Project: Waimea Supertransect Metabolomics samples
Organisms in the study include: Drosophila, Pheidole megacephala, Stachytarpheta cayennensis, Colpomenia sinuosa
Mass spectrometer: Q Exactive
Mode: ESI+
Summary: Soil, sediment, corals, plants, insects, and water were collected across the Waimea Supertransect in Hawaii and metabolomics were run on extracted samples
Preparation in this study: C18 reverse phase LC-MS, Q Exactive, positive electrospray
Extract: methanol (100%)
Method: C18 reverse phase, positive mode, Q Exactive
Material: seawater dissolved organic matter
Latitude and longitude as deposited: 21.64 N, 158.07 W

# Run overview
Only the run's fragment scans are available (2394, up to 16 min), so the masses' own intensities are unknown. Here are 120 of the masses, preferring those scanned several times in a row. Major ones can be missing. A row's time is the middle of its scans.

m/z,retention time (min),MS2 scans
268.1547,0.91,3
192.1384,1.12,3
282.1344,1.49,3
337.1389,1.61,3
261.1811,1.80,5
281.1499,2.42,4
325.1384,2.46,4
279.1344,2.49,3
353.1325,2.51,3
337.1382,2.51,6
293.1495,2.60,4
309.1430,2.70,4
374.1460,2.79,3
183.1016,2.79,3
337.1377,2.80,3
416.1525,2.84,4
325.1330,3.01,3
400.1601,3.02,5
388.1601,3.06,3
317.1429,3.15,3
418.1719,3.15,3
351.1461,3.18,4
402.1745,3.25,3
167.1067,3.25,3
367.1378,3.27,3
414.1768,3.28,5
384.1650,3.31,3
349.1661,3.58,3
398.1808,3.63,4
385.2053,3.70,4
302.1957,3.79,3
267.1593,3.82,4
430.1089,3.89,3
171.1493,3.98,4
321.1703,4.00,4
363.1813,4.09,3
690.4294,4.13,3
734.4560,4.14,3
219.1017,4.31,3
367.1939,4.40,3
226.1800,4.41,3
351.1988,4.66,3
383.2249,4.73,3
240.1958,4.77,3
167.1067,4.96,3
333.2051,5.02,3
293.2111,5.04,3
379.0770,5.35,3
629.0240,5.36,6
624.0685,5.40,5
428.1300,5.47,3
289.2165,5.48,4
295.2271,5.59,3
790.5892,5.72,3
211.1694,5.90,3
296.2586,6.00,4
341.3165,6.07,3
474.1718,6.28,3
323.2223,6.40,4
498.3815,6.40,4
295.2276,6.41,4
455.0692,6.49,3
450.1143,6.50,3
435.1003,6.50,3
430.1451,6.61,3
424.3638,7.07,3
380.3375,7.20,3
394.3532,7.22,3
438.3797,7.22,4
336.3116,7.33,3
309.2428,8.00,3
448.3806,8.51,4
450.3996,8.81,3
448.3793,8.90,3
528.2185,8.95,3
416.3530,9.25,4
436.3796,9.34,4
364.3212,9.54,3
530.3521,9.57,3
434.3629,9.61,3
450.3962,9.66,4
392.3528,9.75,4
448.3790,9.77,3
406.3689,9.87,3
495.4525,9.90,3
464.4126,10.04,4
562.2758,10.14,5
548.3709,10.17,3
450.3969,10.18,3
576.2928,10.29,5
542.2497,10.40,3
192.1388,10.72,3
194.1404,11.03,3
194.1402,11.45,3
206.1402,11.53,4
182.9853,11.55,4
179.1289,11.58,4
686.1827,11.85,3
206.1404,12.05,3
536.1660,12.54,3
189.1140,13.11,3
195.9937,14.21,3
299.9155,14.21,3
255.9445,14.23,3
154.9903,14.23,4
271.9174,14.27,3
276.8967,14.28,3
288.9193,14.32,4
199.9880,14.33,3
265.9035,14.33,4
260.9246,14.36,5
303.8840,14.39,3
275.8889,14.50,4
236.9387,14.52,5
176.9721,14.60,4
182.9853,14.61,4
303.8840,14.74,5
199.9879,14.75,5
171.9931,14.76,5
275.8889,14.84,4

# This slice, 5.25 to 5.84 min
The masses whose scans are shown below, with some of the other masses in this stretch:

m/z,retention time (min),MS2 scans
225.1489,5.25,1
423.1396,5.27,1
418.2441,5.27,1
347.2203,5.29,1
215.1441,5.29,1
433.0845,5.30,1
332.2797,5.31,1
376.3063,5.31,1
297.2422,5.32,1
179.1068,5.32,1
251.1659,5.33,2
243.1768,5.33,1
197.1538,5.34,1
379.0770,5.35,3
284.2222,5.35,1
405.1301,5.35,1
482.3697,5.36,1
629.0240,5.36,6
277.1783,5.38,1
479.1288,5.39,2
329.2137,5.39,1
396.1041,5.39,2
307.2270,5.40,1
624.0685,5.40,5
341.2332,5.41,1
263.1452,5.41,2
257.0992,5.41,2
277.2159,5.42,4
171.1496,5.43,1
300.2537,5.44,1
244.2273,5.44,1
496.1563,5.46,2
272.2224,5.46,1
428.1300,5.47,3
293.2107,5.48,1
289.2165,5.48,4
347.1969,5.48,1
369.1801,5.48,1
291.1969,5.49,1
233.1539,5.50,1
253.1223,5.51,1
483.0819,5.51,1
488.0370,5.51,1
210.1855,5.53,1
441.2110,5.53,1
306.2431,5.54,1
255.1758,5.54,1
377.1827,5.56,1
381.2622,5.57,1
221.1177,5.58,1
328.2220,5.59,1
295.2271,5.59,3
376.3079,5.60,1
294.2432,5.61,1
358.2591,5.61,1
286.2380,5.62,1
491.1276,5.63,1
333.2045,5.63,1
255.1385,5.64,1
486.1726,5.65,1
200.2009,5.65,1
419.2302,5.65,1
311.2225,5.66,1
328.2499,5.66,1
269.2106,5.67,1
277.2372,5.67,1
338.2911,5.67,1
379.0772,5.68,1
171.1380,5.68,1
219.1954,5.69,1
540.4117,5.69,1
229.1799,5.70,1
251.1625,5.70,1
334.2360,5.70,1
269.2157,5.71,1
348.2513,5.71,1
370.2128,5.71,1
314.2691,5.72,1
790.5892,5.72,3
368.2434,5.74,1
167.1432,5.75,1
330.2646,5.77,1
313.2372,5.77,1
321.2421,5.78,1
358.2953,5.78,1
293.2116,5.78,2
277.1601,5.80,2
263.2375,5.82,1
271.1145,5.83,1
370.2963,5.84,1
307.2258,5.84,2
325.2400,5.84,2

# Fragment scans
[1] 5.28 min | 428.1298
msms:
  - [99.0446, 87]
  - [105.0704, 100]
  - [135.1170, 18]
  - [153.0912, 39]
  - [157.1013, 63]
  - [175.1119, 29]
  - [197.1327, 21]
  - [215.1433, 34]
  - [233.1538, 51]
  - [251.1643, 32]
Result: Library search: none. Tentative formulas, best first: C17H22N3O10+, score 0.72. The first would be C17H21N3O10 as [M+H]+. Under C17H22N3O10+: assigned ions: 233.1538 C15H21O2+, 215.1433 C15H19O+, 197.1327 C15H17+, 175.1119 C12H15O+, 157.1013 C12H13+, 153.0912 C9H13O2+, 135.1170 C10H15+, 105.0704 C8H9+, 99.0446 C5H7O2+.

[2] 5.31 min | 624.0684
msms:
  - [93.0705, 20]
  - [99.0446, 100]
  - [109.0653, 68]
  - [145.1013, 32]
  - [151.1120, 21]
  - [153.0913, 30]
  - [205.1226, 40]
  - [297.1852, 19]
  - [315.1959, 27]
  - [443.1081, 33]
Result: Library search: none. Tentative formulas, best first: C21H22NO21+, score 0.71. Under C21H22NO21+: fragment formulas: 205.1226 C13H17O2+, 153.0913 C9H13O2+, 151.1120 C10H15O+, 145.1013 C11H13+, 109.0653 C7H9O+, 99.0446 C5H7O2+, 93.0705 C7H9+.

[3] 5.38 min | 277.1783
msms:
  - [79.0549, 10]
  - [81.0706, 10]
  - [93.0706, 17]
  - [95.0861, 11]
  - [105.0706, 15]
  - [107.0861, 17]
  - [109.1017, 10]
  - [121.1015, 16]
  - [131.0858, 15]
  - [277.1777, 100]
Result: Composition C15H26NaO3+; not identified further. Another ion of the same compound would help confirm this.
Assigned peaks:
  m/z 79.0549 C6H7+
  m/z 81.0706 C6H9+
  m/z 93.0706 C7H9+
  m/z 95.0861 C7H11+
  m/z 105.0706 C8H9+
  m/z 107.0861 C8H11+
  m/z 109.1017 C8H13+
  m/z 121.1015 C9H13+
  m/z 131.0858 C10H11+
  m/z 277.1777 C15H26NaO3+ (precursor)

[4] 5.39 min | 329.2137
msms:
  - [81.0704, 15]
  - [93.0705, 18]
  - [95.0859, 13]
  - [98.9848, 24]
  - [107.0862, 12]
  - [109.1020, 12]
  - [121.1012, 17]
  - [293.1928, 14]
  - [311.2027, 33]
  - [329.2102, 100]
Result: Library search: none. No confident formula. Losses from the precursor: 2 H2O to 293.1928. Small ions: 121.1012 C9H13+, 109.1020 C8H13+, 107.0862 C8H11+, 95.0859 C7H11+, 93.0705 C7H9+, 81.0704 C6H9+.

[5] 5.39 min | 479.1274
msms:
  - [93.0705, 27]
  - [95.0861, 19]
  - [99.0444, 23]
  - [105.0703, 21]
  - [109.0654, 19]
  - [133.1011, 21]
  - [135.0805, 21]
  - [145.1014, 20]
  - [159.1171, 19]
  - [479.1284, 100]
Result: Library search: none. Tentative formulas, best first: C25H23N2O6S+, score 0.35. Small ions: 159.1171 C12H15+, 145.1014 C11H13+, 133.1011 C10H13+, 109.0654 C7H9O+, 105.0703 C8H9+, 99.0444 C5H7O2+, 95.0861 C7H11+, 93.0705 C7H9+.

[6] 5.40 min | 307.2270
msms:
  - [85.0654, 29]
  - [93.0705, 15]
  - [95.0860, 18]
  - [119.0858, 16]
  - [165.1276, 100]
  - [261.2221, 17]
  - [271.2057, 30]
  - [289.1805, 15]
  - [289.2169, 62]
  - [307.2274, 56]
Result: Composition C19H31O3+; not identified further.
Assigned peaks:
  m/z 85.0654 C5H9O+
  m/z 93.0705 C7H9+
  m/z 95.0860 C7H11+
  m/z 119.0858 C9H11+
  m/z 165.1276 C11H17O+
  m/z 261.2221 C18H29O+ (CH2O2 lost)
  m/z 271.2057 C19H27O+ (2 H2O lost)
  m/z 289.2169 C19H29O2+ (H2O lost)
  m/z 307.2274 C19H31O3+ (precursor)
Candidates for C19H30O3 [M+H]+, with the chance of each:
  17% 9-(3-methyl-5-pentylfuran-2-yl)non-8-enoic acid, CCCCCc1cc(C)c(C=CCCCCCCC(=O)O)o1
  83% not listed

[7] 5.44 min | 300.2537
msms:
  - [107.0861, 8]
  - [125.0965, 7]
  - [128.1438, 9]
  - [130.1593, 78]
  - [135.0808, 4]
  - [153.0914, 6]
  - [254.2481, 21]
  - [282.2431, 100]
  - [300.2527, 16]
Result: C17H34NO3+; most likely C17H33NO3 as [M+H]+. No structure assigned. Likely class: Fatty Acyls.
Assigned peaks:
  m/z 107.0861 C8H11+
  m/z 125.0965 C8H13O+
  m/z 128.1438 C8H18N+
  m/z 130.1593 C8H20N+
  m/z 153.0914 C9H13O2+
  m/z 254.2481 C16H32NO+ (CH2O2 lost)
  m/z 282.2431 C17H32NO2+ (H2O lost)
  m/z 300.2527 C17H34NO3+ (precursor)
Candidates for C17H33NO3 [M+H]+, with the chance of each:
  30% 9-(octylamino)-9-oxononanoic acid, CCCCCCCCNC(=O)CCCCCCCC(=O)O
  9% CCCCN(CCCC)C(=O)CCCCCCCC(=O)O (in silico)
  61% not listed

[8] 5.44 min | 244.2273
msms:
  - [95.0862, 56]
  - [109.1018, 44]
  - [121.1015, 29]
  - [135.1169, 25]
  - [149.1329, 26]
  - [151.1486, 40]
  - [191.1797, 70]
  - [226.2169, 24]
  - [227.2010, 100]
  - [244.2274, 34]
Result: Composition C14H30NO2+; not identified further.
Assigned peaks:
  m/z 95.0862 C7H11+
  m/z 109.1018 C8H13+
  m/z 121.1015 C9H13+
  m/z 149.1329 C11H17+
  m/z 151.1486 C11H19+
  m/z 191.1797 C14H23+ (2 H2O + NH3 lost)
  m/z 226.2169 C14H28NO+ (H2O lost)
  m/z 227.2010 C14H27O2+ (NH3 lost)
  m/z 244.2274 C14H30NO2+ (precursor)

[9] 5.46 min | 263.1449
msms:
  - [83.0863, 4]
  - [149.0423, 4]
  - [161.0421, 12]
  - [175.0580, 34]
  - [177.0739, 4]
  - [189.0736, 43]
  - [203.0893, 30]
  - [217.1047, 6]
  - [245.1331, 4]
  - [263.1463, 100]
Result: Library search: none. No confident formula. Losses from the precursor: C2H6O to 217.1047. Small ions: 83.0863 C6H11+.

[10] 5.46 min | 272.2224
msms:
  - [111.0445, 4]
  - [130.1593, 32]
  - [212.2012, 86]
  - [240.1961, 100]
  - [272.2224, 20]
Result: Composition C15H30NO3+; not identified further. Likely class: Fatty Acyls.
Assigned peaks:
  m/z 111.0445 C6H7O2+
  m/z 130.1593 C8H20N+
  m/z 212.2012 C13H26NO+ (C2H4O2 lost)
  m/z 240.1961 C14H26NO2+ (CH4O lost)
  m/z 272.2224 C15H30NO3+ (precursor)

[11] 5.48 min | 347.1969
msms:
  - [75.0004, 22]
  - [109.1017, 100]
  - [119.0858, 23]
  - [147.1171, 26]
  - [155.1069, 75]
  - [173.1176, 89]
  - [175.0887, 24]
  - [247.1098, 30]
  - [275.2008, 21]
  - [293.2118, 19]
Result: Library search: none. Tentative formulas, best first: C19H27N2O4+, score 0.54. The first would be C19H26N2O4 as [M+H]+. Under C19H27N2O4+: peaks explained: 275.2008 C18H27O2+, 247.1098 C13H15N2O3+, 173.1176 C9H17O3+, 155.1069 C9H15O2+, 147.1171 C11H15+, 119.0858 C9H11+, 109.1017 C8H13+.

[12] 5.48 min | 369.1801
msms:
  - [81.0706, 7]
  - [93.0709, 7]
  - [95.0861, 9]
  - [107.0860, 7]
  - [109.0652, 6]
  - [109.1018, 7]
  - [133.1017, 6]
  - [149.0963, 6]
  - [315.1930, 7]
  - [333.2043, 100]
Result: C18H31ClNaO4+; most likely C18H31ClO4 as [M+Na]+. No structure assigned.
Assigned peaks:
  m/z 81.0706 C6H9+
  m/z 93.0709 C7H9+
  m/z 95.0861 C7H11+
  m/z 107.0860 C8H11+
  m/z 109.0652 C7H9O+
  m/z 109.1018 C8H13+
  m/z 133.1017 C10H13+
  m/z 149.0963 C10H13O+
  m/z 333.2043 C18H30NaO4+ (HCl lost)

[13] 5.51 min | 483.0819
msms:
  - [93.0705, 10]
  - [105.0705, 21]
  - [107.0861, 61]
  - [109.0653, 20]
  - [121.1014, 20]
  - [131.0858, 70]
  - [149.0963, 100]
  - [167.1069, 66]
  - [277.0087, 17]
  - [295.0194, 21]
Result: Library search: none. Tentative formulas, best first: C18H19N4O10S+, score 0.13. Small ions: 131.0858 C10H11+, 121.1014 C9H13+, 109.0653 C7H9O+, 107.0861 C8H11+, 105.0705 C8H9+, 93.0705 C7H9+.

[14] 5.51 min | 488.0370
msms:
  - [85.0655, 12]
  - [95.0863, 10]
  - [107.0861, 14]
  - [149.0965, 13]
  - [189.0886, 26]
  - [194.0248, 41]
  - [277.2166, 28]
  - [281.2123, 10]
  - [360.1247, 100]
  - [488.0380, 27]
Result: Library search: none. No confident formula. Small ions: 149.0965 C10H13O+, 107.0861 C8H11+, 95.0863 C7H11+, 85.0655 C5H9O+.

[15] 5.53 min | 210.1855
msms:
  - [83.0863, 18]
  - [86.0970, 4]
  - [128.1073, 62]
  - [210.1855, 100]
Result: Composition C13H24NO+; not identified further.
Assigned peaks:
  m/z 83.0863 C6H11+
  m/z 86.0970 C5H12N+
  m/z 128.1073 C7H14NO+ (C6H10 lost)
  m/z 210.1855 C13H24NO+ (precursor)

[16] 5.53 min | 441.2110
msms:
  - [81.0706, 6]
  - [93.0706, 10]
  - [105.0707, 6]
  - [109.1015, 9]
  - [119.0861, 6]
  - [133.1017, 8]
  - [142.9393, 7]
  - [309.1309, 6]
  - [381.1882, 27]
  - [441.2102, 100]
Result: C20H34NaO9+; most likely C20H34O9 as [M+Na]+. No structure assigned. This scan alone may not settle the call.
Assigned peaks:
  m/z 81.0706 C6H9+
  m/z 93.0706 C7H9+
  m/z 105.0707 C8H9+
  m/z 109.1015 C8H13+
  m/z 119.0861 C9H11+
  m/z 133.1017 C10H13+
  m/z 309.1309 C14H22NaO6+
  m/z 441.2102 C20H34NaO9+ (precursor)

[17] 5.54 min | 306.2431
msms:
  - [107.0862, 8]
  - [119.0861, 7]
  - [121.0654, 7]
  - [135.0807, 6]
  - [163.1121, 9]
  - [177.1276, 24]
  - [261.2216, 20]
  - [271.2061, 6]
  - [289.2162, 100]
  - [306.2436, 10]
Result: Composition C19H32NO2+; not identified further.
Assigned peaks:
  m/z 107.0862 C8H11+
  m/z 119.0861 C9H11+
  m/z 121.0654 C8H9O+
  m/z 135.0807 C9H11O+
  m/z 163.1121 C11H15O+
  m/z 177.1276 C12H17O+
  m/z 261.2216 C18H29O+ (CH3NO lost)
  m/z 271.2061 C19H27O+ (H2O + NH3 lost)
  m/z 289.2162 C19H29O2+ (NH3 lost)
  m/z 306.2436 C19H32NO2+ (precursor)

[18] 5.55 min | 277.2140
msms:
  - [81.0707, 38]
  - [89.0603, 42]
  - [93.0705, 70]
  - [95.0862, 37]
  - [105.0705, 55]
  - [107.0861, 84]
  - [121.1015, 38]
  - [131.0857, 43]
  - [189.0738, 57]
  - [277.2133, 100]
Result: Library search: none. No confident formula. Small ions: 95.0862 C7H11+, 89.0603 C4H9O2+, 81.0707 C6H9+. Often a marker: 89.0603 (polyethylene glycol unit); isomers are possible.

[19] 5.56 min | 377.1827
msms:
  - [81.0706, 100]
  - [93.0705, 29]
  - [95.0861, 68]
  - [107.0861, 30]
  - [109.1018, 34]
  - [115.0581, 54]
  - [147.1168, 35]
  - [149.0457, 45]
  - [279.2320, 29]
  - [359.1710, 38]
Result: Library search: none. Tentative formulas, best first: C18H33O4S2+, score 0.09. Small ions: 147.1168 C11H15+, 109.1018 C8H13+, 107.0861 C8H11+, 95.0861 C7H11+, 93.0705 C7H9+, 81.0706 C6H9+.

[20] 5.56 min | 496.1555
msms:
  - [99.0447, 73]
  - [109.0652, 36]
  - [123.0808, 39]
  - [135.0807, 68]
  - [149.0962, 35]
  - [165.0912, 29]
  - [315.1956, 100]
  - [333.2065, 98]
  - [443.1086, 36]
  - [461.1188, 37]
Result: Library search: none. Tentative formulas, best first: C17H32NNaO12P+, score 0.08. Losses from the precursor: H2O + NH3 to 461.1188. Small ions: 123.0808 C8H11O+, 109.0652 C7H9O+, 99.0447 C5H7O2+.

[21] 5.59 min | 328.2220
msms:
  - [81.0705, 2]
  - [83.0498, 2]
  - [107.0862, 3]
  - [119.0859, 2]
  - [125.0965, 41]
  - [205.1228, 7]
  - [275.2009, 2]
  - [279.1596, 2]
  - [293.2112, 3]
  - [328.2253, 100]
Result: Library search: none. No confident formula. Small ions: 125.0965 C8H13O+, 107.0862 C8H11+, 83.0498 C5H7O+.

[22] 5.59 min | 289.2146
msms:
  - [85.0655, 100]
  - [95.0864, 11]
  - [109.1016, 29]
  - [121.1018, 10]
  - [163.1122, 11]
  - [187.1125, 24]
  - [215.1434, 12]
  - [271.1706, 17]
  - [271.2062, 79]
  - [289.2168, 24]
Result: Composition C19H29O2+; not identified further.
Assigned peaks:
  m/z 85.0655 C5H9O+
  m/z 95.0864 C7H11+
  m/z 109.1016 C8H13+
  m/z 121.1018 C9H13+
  m/z 163.1122 C11H15O+
  m/z 187.1125 C13H15O+
  m/z 215.1434 C15H19O+ (C4H10O lost)
  m/z 271.2062 C19H27O+ (H2O lost)
  m/z 289.2168 C19H29O2+ (precursor)

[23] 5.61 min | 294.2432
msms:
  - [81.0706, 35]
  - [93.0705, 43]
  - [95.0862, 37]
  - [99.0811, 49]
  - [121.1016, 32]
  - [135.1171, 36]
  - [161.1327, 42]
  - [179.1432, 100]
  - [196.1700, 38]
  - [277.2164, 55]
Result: Composition C18H32NO2+; not identified further.
Assigned peaks:
  m/z 81.0706 C6H9+
  m/z 93.0705 C7H9+
  m/z 95.0862 C7H11+
  m/z 99.0811 C6H11O+
  m/z 121.1016 C9H13+
  m/z 135.1171 C10H15+
  m/z 161.1327 C12H17+
  m/z 179.1432 C12H19O+
  m/z 196.1700 C12H22NO+ (C6H10O lost)
  m/z 277.2164 C18H29O2+ (NH3 lost)

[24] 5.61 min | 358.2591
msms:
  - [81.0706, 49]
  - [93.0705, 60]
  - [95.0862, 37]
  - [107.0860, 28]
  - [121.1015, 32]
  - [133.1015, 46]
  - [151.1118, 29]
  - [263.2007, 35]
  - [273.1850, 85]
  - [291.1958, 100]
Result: C19H36NO5+; most likely C19H32O5 as [M+NH4]+. No structure assigned. Likely class: Fatty Acyls.
Assigned peaks:
  m/z 81.0706 C6H9+
  m/z 93.0705 C7H9+
  m/z 95.0862 C7H11+
  m/z 107.0860 C8H11+
  m/z 121.1015 C9H13+
  m/z 133.1015 C10H13+
  m/z 151.1118 C10H15O+
  m/z 263.2007 C17H27O2+
  m/z 273.1850 C18H25O2+
  m/z 291.1958 C18H27O3+

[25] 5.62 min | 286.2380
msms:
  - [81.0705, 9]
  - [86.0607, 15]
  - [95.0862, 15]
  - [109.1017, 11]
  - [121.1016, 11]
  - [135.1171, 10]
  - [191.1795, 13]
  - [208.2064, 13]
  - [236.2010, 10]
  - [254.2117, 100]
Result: Composition C16H32NO3+; not identified further.
Assigned peaks:
  m/z 81.0705 C6H9+
  m/z 86.0607 C4H8NO+
  m/z 95.0862 C7H11+
  m/z 109.1017 C8H13+
  m/z 121.1016 C9H13+
  m/z 135.1171 C10H15+
  m/z 191.1795 C14H23+
  m/z 208.2064 C14H26N+ (C2H6O3 lost)
  m/z 236.2010 C15H26NO+
  m/z 254.2117 C15H28NO2+ (CH4O lost)

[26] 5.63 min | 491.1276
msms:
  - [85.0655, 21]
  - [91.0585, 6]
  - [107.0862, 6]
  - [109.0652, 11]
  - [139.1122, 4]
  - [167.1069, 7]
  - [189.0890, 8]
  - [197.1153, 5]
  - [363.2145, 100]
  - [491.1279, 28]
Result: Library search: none. No confident formula. Small ions: 109.0652 C7H9O+, 107.0862 C8H11+, 85.0655 C5H9O+.

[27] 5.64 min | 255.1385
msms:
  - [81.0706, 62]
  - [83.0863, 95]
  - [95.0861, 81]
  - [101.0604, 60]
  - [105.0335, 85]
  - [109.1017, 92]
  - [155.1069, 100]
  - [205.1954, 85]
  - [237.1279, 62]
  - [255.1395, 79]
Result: Composition C17H19O2+; not identified further.
Assigned peaks:
  m/z 81.0706 C6H9+
  m/z 83.0863 C6H11+
  m/z 95.0861 C7H11+
  m/z 101.0604 C5H9O2+
  m/z 105.0335 C7H5O+
  m/z 109.1017 C8H13+
  m/z 155.1069 C9H15O2+
  m/z 237.1279 C17H17O+ (H2O lost)
  m/z 255.1395 C17H19O2+ (precursor)

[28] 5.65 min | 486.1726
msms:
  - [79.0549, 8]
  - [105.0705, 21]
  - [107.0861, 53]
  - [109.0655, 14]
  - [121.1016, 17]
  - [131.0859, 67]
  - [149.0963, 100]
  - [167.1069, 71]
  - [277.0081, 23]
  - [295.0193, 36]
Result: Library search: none. Tentative formulas, best first: C20H28N3O11+, score 0.51. The first would be C20H27N3O11 as [M+H]+. Under C20H28N3O11+: fragment formulas: 167.1069 C10H15O2+, 149.0963 C10H13O+, 131.0859 C10H11+, 121.1016 C9H13+, 109.0655 C7H9O+, 107.0861 C8H11+, 105.0705 C8H9+, 79.0549 C6H7+.

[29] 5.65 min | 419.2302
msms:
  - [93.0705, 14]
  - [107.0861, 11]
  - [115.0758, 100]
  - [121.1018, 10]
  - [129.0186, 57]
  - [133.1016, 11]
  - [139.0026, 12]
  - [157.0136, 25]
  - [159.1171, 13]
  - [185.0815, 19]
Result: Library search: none. No confident formula. Small ions: 159.1171 C12H15+, 133.1016 C10H13+, 121.1018 C9H13+, 115.0758 C6H11O2+, 107.0861 C8H11+, 93.0705 C7H9+.

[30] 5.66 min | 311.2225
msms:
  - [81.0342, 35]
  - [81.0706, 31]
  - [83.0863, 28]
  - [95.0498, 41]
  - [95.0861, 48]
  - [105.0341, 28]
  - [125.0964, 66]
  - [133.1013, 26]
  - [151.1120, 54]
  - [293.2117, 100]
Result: Composition C18H31O4+; not identified further.
Assigned peaks:
  m/z 81.0342 C5H5O+
  m/z 81.0706 C6H9+
  m/z 83.0863 C6H11+
  m/z 95.0498 C6H7O+
  m/z 95.0861 C7H11+
  m/z 105.0341 C7H5O+
  m/z 125.0964 C8H13O+
  m/z 133.1013 C10H13+
  m/z 151.1120 C10H15O+
  m/z 293.2117 C18H29O3+ (H2O lost)

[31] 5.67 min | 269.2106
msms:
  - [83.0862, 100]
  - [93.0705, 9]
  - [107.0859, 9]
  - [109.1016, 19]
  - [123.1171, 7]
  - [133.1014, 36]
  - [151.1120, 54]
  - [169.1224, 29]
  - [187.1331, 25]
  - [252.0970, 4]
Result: Composition C16H29O3+; not identified further.
Assigned peaks:
  m/z 83.0862 C6H11+
  m/z 93.0705 C7H9+
  m/z 107.0859 C8H11+
  m/z 109.1016 C8H13+
  m/z 123.1171 C9H15+
  m/z 133.1014 C10H13+
  m/z 151.1120 C10H15O+
  m/z 169.1224 C10H17O2+
  m/z 187.1331 C10H19O3+ (C6H10 lost)

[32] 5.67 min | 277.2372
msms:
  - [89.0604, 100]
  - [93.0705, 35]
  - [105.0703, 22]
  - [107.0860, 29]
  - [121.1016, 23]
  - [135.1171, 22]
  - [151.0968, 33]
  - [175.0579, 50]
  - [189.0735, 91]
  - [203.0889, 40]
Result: C15H33O4+; most likely C15H32O4 as [M+H]+. No structure assigned.
Assigned peaks:
  m/z 93.0705 C7H9+
  m/z 105.0703 C8H9+
  m/z 107.0860 C8H11+
  m/z 121.1016 C9H13+
  m/z 135.1171 C10H15+
  m/z 151.0968 C6H15O4+
Candidates for C15H32O4 [M+H]+, with the chance of each:
  16% 2-[2-(2-nonoxyethoxy)ethoxy]ethanol, CCCCCCCCCOCCOCCOCCO
  84% not listed

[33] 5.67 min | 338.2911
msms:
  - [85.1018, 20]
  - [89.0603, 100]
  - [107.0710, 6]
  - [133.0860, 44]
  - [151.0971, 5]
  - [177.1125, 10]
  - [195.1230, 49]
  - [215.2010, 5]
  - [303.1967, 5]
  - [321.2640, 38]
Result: C17H40NO5+; most likely C17H36O5 as [M+NH4]+. No structure assigned. Likely class: Organooxygen compounds.
Assigned peaks:
  m/z 85.1018 C6H13+
  m/z 107.0710 C4H11O3+
  m/z 151.0971 C6H15O4+
  m/z 195.1230 C8H19O5+
  m/z 321.2640 C17H37O5+ (NH3 lost)
Candidates for C17H36O5 [M+NH4]+, with the chance of each:
  34% 2-[2-[2-(2-nonoxyethoxy)ethoxy]ethoxy]ethanol, CCCCCCCCCOCCOCCOCCOCCO
  6% 2-[2-[2-[2-(7-methyloctoxy)ethoxy]ethoxy]ethoxy]ethanol, CC(C)CCCCCCOCCOCCOCCOCCO
  60% not listed

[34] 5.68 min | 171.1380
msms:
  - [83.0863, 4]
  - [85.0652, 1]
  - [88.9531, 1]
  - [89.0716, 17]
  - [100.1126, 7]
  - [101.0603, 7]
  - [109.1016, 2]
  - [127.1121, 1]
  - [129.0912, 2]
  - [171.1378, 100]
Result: C10H19O2+; most likely C10H18O2 as [M+H]+. No structure assigned.

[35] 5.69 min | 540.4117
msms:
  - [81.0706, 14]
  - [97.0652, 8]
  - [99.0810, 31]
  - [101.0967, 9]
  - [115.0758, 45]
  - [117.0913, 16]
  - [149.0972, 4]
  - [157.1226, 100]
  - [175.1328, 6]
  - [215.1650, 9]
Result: C27H58NO9+; most likely C27H54O9 as [M+NH4]+. No structure assigned. Likely class: Organooxygen compounds.
Assigned peaks:
  m/z 81.0706 C6H9+
  m/z 97.0652 C6H9O+
  m/z 99.0810 C6H11O+
  m/z 101.0967 C6H13O+
  m/z 115.0758 C6H11O2+
  m/z 117.0913 C6H13O2+
  m/z 157.1226 C9H17O2+
  m/z 175.1328 C9H19O3+
  m/z 215.1650 C12H23O3+
Candidates for C27H54O9 [M+NH4]+, with the chance of each:
  20% C=CCOCC(C)OCC(C)OCC(C)OCC(C)OCC(C)OCC(C)OCC(C)OCC(C)O (in silico)
  80% not listed

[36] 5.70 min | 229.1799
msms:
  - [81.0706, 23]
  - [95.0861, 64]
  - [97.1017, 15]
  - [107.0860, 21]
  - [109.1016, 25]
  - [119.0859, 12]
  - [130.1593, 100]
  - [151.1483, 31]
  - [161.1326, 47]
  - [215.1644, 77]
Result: C13H25O3+; most likely C13H24O3 as [M+H]+. No structure assigned. Likely class: Fatty Acyls.
Assigned peaks:
  m/z 81.0706 C6H9+
  m/z 95.0861 C7H11+
  m/z 97.1017 C7H13+
  m/z 107.0860 C8H11+
  m/z 109.1016 C8H13+
  m/z 119.0859 C9H11+
  m/z 151.1483 C11H19+ (C2H6O3 lost)
  m/z 161.1326 C12H17+
  m/z 215.1644 C12H23O3+ (CH2 lost)

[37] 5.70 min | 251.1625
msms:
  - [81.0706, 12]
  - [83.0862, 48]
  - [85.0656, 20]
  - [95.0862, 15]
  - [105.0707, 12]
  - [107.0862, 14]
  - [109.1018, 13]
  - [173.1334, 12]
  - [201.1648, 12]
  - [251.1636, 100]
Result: Comes out with scan 36, and the two masses fit one molecule, C13H24O3, as [M+H]+ there and [M+Na]+ here. So this ion is probably C13H24NaO3+.
Assigned peaks:
  m/z 81.0706 C6H9+
  m/z 83.0862 C6H11+
  m/z 85.0656 C5H9O+
  m/z 95.0862 C7H11+
  m/z 105.0707 C8H9+
  m/z 107.0862 C8H11+
  m/z 109.1018 C8H13+
  m/z 173.1334 C13H17+
  m/z 251.1636 C13H24NaO3+ (precursor)

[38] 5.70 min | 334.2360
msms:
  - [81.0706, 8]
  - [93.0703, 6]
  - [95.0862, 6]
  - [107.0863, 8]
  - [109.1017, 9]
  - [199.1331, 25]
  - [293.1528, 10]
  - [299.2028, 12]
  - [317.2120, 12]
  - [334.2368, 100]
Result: Composition C18H33NNaO3+; not identified further. Another ion of the same compound would help confirm this.
Assigned peaks:
  m/z 81.0706 C6H9+
  m/z 93.0703 C7H9+
  m/z 95.0862 C7H11+
  m/z 107.0863 C8H11+
  m/z 109.1017 C8H13+
  m/z 199.1331 C11H19O3+
  m/z 334.2368 C18H33NNaO3+ (precursor)

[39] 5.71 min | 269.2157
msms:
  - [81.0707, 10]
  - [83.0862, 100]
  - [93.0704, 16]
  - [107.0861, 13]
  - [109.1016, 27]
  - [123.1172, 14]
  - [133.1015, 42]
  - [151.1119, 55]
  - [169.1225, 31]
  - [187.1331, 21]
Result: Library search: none. No confident formula.

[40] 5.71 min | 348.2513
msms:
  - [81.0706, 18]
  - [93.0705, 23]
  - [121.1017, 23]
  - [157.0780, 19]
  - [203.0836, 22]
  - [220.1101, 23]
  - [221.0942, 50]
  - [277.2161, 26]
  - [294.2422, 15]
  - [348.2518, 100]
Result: Composition C19H35NNaO3+; not identified further. Another ion of the same compound would help confirm this.
Assigned peaks:
  m/z 81.0706 C6H9+
  m/z 93.0705 C7H9+
  m/z 121.1017 C9H13+
  m/z 277.2161 C16H30NaO2+ (C3H5NO lost)
  m/z 294.2422 C16H33NNaO2+ (C3H2O lost)
  m/z 348.2518 C19H35NNaO3+ (precursor)

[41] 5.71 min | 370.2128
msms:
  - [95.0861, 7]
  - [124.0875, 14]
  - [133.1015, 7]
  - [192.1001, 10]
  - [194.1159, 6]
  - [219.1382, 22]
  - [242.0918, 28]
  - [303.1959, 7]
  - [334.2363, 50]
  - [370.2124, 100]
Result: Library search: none. No confident formula. Losses from the precursor: HCl to 334.2363. Small ions: 133.1015 C10H13+, 124.0875 C6H10N3+, 95.0861 C7H11+.

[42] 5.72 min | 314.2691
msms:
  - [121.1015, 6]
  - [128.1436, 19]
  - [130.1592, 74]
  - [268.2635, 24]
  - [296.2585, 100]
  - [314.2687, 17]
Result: C18H36NO3+; most likely C18H35NO3 as [M+H]+. No structure assigned. Likely class: Fatty Acyls.
Assigned peaks:
  m/z 121.1015 C9H13+
  m/z 128.1436 C8H18N+
  m/z 130.1592 C8H20N+
  m/z 268.2635 C17H34NO+ (CH2O2 lost)
  m/z 296.2585 C18H34NO2+ (H2O lost)
  m/z 314.2687 C18H36NO3+ (precursor)
Candidates for C18H35NO3 [M+H]+, with the chance of each:
  16% CCCCN(CCCC)C(=O)CCCCCCCCC(=O)O (in silico)
  11% 10-(octylamino)-10-oxodecanoic acid, CCCCCCCCNC(=O)CCCCCCCCC(=O)O
  73% not listed

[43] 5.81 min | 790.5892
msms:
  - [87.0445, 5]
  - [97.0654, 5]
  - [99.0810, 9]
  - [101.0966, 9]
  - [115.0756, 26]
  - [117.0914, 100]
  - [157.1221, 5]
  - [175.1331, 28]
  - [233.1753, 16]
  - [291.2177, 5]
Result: Likely CC(O)COC(C)COC(C)COC(C)COC(C)COC(C)COC(C)COC(C)COC(C)COC(C)COC(C)COC(C)COC(C)CO (C39H80O14, [M+NH4]+). Likely class: Organooxygen compounds.
Assigned peaks:
  m/z 87.0445 C4H7O2+
  m/z 97.0654 C6H9O+
  m/z 99.0810 C6H11O+
  m/z 101.0966 C6H13O+
  m/z 115.0756 C6H11O2+
  m/z 117.0914 C6H13O2+
  m/z 157.1221 C9H17O2+
  m/z 175.1331 C9H19O3+
  m/z 233.1753 C12H25O4+
  m/z 291.2177 C15H31O5+
Candidates for C39H80O14 [M+NH4]+, with the chance of each:
  76% CC(O)COC(C)COC(C)COC(C)COC(C)COC(C)COC(C)COC(C)COC(C)COC(C)COC(C)COC(C)COC(C)CO
  24% not listed

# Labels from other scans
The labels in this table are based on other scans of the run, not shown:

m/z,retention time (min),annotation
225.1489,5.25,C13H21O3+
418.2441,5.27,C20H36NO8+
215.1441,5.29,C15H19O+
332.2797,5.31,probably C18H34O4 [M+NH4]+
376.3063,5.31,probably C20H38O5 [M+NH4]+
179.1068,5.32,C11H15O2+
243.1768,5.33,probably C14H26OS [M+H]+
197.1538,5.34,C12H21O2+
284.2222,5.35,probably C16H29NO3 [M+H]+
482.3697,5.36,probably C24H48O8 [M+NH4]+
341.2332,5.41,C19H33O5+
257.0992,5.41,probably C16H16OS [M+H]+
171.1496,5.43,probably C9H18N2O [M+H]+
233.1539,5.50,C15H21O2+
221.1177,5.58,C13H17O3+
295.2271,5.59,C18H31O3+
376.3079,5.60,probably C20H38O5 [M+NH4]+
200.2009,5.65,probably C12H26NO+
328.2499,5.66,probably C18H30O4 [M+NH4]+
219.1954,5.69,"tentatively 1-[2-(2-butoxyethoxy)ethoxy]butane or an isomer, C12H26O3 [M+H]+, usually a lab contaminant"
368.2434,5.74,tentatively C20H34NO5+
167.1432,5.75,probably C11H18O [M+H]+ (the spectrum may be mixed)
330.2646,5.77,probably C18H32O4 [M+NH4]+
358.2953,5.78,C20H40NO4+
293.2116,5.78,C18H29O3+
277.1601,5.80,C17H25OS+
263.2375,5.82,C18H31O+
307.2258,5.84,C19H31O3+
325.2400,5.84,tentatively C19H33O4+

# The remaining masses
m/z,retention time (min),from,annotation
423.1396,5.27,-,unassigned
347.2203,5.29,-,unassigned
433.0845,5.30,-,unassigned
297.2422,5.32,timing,probably [M+H-H2O]+ of the molecule that gives 332.2797 (C18H34O4)
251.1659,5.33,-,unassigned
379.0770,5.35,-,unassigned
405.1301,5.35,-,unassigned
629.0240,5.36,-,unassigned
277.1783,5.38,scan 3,probably C15H26NaO3+
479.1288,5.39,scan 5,unassigned
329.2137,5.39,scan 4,unassigned
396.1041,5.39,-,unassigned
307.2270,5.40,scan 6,C19H31O3+
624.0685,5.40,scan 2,unassigned
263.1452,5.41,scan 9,unassigned
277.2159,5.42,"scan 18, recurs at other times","unassigned (perhaps background, or a peak's tail)"
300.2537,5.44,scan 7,probably C17H33NO3 [M+H]+
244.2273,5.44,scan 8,C14H30NO2+
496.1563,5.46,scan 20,unassigned
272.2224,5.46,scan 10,C15H30NO3+
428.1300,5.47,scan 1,unassigned
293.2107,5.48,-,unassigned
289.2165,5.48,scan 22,C19H29O2+
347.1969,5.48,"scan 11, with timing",probably [M+H]+ of the molecule that gives 369.1801 (C18H31ClO4)
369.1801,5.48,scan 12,probably C18H31ClO4 [M+Na]+
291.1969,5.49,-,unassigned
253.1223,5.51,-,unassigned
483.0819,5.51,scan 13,unassigned
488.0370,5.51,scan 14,unassigned
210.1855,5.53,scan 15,C13H24NO+
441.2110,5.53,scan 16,probably C20H34O9 [M+Na]+
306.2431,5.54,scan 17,C19H32NO2+
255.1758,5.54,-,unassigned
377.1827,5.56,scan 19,unassigned
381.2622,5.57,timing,probably [M+Na]+ of the molecule that gives 376.3079 (C20H38O5)
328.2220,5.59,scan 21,unassigned
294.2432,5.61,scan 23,C18H32NO2+
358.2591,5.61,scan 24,probably C19H32O5 [M+NH4]+
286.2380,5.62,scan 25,C16H32NO3+
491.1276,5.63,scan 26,unassigned
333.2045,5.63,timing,probably [M+Na]+ of the molecule that gives 328.2499 (C18H30O4)
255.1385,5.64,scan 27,C17H19O2+
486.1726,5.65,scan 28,unassigned
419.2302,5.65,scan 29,unassigned
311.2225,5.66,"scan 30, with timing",probably [M+H]+ of the molecule that gives 328.2499 (C18H30O4)
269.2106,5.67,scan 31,C16H29O3+
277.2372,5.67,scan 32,probably C15H32O4 [M+H]+
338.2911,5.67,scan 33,probably C17H36O5 [M+NH4]+
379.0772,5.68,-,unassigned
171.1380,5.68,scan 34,probably C10H18O2 [M+H]+
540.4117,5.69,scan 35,probably C27H54O9 [M+NH4]+
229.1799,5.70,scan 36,probably C13H24O3 [M+H]+
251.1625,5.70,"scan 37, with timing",probably [M+Na]+ of the molecule that gives 229.1799 (C13H24O3)
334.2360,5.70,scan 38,probably C18H33NNaO3+
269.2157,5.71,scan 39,unassigned
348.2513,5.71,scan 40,probably C19H35NNaO3+
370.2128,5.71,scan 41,unassigned
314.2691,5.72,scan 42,probably C18H35NO3 [M+H]+
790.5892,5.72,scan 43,"likely CC(O)COC(C)COC(C)COC(C)COC(C)COC(C)COC(C)COC(C)COC(C)COC(C)COC(C)COC(C)COC(C)CO, C39H80O14 [M+NH4]+, usually a lab contaminant"
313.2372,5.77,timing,probably [M+H]+ of the molecule that gives 330.2646 (C18H32O4)
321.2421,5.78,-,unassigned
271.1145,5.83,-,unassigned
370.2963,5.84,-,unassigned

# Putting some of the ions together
- At 5.31 min, 2 masses probably come from one molecule, C18H34O4: 332.2797 [M+NH4]+ and 297.2422 [M+H-H2O]+.
- At 5.48 min, 2 masses probably come from one molecule, C18H31ClO4: 369.1801 [M+Na]+ and 347.1969 [M+H]+.
- At 5.60 min, 2 masses probably come from one molecule, C20H38O5: 376.3079 [M+NH4]+ and 381.2622 [M+Na]+.
- At 5.66 min, 3 masses probably come from one molecule, C18H30O4: 328.2499 [M+NH4]+, 311.2225 [M+H]+ and 333.2045 [M+Na]+.
- At 5.70 min, 2 masses probably come from one molecule, C13H24O3: 229.1799 [M+H]+ and 251.1625 [M+Na]+.
- At 5.77 min, 2 masses probably come from one molecule, C18H32O4: 330.2646 [M+NH4]+ and 313.2372 [M+H]+.